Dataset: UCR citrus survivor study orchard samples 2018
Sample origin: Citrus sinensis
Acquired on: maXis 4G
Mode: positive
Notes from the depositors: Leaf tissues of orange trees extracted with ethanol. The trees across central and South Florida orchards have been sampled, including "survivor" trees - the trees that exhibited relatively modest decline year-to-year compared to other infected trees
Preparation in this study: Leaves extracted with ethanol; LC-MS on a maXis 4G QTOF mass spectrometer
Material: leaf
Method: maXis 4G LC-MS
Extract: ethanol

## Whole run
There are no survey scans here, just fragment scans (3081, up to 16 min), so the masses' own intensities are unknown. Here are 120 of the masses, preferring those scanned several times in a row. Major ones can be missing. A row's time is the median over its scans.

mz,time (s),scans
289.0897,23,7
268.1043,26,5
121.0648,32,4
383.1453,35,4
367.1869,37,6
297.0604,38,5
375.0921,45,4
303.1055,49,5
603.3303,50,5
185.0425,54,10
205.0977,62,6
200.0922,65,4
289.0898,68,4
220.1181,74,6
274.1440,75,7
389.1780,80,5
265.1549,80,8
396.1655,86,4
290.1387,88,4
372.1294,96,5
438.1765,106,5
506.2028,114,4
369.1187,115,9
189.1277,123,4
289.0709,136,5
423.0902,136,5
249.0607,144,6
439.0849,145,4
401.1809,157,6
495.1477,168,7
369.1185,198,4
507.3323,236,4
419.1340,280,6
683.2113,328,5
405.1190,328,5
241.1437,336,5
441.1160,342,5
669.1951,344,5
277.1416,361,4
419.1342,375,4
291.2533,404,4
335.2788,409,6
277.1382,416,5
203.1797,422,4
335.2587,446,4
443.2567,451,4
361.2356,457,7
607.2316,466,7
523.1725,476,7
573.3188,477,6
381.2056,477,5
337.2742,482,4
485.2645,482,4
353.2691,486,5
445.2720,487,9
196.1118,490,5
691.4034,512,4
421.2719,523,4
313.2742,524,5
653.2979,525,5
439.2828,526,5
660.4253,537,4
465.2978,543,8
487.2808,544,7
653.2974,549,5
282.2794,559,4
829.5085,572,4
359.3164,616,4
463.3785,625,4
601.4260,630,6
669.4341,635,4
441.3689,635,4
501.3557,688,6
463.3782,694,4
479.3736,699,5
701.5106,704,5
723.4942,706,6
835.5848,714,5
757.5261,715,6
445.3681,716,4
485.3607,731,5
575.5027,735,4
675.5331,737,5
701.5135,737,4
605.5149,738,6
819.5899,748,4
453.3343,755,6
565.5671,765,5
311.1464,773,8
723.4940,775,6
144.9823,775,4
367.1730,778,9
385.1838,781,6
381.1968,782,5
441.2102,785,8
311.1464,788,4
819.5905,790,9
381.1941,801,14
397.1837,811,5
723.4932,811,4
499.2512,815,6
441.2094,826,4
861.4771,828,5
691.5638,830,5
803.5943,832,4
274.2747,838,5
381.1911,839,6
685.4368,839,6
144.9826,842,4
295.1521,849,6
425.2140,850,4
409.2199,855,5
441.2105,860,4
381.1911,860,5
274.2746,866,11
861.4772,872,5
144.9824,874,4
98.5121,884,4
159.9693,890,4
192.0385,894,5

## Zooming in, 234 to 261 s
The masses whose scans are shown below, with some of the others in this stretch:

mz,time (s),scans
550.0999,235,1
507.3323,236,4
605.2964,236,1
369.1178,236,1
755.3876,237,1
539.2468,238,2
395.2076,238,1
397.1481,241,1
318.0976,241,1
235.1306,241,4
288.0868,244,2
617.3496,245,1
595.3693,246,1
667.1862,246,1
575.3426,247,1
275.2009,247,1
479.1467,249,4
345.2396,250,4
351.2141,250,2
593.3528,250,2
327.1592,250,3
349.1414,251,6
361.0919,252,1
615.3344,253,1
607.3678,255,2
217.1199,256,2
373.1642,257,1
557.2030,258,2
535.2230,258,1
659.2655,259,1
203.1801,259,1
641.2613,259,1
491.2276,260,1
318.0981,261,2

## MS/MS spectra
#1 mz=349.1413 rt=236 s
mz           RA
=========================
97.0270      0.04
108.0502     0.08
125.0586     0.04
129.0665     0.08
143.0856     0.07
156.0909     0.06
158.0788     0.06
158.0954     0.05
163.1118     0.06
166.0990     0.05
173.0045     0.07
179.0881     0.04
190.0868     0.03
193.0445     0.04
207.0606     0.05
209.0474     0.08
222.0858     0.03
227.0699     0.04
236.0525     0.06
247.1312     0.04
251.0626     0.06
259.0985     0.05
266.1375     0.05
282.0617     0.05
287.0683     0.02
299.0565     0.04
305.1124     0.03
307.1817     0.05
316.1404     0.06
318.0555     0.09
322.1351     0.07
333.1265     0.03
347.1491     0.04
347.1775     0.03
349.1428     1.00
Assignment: The ion is C20H22NaO4+. This ion alone may not settle the call.

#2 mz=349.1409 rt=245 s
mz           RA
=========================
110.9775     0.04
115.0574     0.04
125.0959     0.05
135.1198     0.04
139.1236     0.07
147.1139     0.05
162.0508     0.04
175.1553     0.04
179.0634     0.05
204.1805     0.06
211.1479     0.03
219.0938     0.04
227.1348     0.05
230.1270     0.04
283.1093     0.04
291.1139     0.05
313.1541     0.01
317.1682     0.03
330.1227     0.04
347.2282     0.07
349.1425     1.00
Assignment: Best ion formula, uncertain: C20H22NaO4+. This ion alone may not settle the call.

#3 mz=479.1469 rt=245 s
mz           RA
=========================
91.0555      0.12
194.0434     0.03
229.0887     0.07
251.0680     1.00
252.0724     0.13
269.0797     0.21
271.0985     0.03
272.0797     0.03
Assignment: Best ion formula, uncertain: C28H24NaO6+. A better scan would help confirm this. (p = 0.88).
Peak assignments:
  251.0680 = C14H12NaO3+

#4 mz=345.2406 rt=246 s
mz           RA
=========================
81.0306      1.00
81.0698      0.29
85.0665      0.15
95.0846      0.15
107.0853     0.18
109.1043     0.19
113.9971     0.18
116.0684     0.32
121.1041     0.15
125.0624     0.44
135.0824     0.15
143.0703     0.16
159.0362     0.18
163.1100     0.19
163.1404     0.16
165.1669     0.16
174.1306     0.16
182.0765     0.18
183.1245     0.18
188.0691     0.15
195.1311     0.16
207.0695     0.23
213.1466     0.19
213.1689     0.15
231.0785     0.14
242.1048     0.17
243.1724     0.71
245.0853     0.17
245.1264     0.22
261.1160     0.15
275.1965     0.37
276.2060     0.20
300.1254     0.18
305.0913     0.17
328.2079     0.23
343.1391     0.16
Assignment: Best ion formula, uncertain: C20H34NaO3+. A better scan would help confirm this. Much of the strong signal is not assigned to this ion.

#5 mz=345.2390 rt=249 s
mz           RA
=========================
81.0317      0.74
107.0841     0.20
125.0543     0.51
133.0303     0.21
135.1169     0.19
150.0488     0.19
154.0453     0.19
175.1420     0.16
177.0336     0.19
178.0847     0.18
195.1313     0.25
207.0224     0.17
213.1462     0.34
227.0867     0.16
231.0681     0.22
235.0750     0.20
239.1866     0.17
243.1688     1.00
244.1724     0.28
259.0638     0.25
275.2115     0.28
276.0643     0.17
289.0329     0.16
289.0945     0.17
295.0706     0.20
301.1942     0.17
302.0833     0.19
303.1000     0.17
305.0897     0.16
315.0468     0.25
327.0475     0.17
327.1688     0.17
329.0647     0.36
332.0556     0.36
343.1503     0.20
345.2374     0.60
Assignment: Best ion formula, uncertain: C20H34NaO3+. A better scan would help confirm this. Much of the strong signal is not assigned to this ion.

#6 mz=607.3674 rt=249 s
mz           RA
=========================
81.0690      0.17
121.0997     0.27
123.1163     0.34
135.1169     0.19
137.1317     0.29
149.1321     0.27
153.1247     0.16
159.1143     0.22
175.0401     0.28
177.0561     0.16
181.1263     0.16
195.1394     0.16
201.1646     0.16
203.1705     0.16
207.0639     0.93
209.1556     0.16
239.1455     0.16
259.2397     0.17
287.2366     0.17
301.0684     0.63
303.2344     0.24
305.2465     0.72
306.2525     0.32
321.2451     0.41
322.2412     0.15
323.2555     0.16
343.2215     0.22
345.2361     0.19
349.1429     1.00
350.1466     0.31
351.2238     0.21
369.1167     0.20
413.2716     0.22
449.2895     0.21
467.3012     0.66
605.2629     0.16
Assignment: Fragments with one fitting formula: 149.1321 C11H17+, 135.1169 C10H15+, 123.1163 C9H15+.

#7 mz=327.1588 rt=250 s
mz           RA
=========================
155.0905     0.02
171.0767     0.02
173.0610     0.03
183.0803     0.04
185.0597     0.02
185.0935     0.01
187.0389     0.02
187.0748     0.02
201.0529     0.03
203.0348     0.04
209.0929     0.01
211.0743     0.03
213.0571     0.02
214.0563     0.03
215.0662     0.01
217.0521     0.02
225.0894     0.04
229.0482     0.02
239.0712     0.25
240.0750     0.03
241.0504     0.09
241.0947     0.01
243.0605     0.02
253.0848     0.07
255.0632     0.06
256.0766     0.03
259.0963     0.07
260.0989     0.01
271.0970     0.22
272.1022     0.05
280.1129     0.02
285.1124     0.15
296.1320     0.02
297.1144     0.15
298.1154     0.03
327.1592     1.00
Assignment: Likely formula C20H22O4 ([M+H]+, ion C20H23O4+).

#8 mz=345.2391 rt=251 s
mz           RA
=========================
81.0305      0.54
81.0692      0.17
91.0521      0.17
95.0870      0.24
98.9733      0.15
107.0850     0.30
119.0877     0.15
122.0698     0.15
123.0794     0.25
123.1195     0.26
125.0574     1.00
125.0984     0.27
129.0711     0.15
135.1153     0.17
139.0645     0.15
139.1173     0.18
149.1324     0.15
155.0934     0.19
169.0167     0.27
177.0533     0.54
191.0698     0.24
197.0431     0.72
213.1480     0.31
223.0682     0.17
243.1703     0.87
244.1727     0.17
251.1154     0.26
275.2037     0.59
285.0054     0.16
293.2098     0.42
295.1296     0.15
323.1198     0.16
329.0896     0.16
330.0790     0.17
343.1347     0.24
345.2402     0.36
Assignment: Best ion formula, uncertain: C20H34NaO3+. A better scan would help confirm this.

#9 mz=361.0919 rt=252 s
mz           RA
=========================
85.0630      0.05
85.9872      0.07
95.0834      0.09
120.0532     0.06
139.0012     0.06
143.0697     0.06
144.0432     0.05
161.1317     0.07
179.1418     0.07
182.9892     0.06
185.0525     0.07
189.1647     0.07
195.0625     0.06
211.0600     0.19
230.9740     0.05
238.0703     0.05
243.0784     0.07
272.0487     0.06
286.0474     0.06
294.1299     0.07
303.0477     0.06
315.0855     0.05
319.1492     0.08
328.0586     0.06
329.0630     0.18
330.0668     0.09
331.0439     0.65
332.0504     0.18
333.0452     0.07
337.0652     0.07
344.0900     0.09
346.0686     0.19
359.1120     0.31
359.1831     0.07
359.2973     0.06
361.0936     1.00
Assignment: The ion is C18H17O8+.

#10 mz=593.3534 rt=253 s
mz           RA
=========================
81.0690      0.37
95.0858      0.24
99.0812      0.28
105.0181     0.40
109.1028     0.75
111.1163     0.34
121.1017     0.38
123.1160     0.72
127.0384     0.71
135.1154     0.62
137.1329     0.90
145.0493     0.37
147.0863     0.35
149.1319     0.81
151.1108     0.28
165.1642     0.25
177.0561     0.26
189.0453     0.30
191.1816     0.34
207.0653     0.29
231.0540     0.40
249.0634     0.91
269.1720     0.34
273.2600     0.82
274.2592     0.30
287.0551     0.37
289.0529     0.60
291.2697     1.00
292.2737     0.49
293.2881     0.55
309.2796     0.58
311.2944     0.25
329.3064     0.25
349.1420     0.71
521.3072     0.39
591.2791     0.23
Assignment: Best ion formula, uncertain: C29H53O12+. A better scan would help confirm this.

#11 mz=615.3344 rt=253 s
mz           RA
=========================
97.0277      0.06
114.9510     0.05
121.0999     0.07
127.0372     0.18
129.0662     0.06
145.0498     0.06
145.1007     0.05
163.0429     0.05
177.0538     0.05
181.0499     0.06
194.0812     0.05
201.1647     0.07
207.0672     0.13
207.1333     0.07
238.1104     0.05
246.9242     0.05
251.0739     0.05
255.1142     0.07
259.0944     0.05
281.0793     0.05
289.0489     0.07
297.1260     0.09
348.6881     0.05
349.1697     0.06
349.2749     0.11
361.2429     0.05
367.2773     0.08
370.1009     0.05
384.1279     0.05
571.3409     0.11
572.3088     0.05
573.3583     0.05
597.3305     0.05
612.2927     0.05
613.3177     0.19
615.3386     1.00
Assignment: Fragments with one fitting formula: 145.1007 C11H13+, 145.0498 C6H9O4+, 129.0662 C5H9N2O2+.

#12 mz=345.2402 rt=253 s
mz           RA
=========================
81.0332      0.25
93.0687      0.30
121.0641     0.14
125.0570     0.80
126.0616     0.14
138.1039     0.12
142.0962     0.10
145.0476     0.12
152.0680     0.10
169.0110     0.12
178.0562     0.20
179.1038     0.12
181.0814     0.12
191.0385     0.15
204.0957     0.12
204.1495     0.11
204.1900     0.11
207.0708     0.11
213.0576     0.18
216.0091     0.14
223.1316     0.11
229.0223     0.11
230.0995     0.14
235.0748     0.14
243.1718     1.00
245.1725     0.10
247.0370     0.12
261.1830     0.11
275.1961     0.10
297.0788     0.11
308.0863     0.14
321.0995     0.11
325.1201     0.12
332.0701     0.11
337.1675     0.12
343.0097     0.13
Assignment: Best ion formula, uncertain: C20H34NaO3+.

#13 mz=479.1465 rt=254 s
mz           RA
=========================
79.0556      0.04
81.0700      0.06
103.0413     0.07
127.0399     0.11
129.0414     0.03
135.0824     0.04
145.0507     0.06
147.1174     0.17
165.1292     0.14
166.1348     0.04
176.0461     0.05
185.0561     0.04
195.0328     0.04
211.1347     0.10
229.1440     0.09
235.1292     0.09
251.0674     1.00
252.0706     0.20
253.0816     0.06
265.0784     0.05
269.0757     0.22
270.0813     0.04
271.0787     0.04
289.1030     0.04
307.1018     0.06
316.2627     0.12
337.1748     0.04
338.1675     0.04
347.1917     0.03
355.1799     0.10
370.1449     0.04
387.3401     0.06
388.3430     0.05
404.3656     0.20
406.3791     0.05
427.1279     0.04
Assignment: Best ion formula, uncertain: C28H24NaO6+. A better scan would help confirm this. (p = 0.90).
Peak assignments:
  251.0674 = C14H12NaO3+
  147.1174 = C11H15+
  81.0700 = C6H9+

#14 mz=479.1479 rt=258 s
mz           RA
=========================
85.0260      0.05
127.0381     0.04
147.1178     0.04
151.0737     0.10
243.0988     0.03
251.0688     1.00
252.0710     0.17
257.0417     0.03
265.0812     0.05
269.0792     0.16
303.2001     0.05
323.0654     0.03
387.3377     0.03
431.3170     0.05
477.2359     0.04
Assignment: The ion is C28H24NaO6+. A better scan would help confirm this.

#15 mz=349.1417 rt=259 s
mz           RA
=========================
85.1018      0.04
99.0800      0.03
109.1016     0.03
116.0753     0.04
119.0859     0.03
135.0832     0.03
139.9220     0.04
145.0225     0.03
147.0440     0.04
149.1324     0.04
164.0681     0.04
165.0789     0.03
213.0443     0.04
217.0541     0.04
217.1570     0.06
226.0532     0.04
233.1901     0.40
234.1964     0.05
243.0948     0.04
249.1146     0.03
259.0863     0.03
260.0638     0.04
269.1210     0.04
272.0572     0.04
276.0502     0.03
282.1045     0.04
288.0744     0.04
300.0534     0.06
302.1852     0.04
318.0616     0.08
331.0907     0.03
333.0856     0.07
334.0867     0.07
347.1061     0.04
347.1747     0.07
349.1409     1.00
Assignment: The ion is C20H22NaO4+. This ion alone may not settle the call.

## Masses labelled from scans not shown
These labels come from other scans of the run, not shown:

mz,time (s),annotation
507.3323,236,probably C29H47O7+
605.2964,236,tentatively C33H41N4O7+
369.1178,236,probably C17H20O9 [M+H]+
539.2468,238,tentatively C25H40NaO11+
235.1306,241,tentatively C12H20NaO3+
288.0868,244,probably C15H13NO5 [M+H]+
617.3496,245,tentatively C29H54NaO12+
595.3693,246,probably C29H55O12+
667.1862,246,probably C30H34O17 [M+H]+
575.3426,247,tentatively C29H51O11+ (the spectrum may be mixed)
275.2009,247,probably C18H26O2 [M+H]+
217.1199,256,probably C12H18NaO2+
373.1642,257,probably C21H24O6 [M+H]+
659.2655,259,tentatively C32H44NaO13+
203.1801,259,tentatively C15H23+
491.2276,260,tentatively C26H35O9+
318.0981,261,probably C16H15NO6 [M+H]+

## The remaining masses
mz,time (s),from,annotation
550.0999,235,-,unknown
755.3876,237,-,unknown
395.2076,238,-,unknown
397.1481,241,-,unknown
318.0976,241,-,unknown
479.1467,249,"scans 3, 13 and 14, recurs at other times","tentatively C28H24NaO6+ (perhaps background, or a peak's tail)"
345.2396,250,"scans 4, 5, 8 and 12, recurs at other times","tentatively C20H34NaO3+ (the spectrum may be mixed) (perhaps background, or a peak's tail)"
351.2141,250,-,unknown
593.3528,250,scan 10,tentatively C29H53O12+
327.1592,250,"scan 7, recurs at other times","probably C20H22O4 [M+H]+ (perhaps background, or a peak's tail)"
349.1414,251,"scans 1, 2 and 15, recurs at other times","probably C20H22NaO4+ (perhaps background, or a peak's tail)"
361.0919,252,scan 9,probably C18H17O8+
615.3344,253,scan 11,unknown
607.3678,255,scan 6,unknown
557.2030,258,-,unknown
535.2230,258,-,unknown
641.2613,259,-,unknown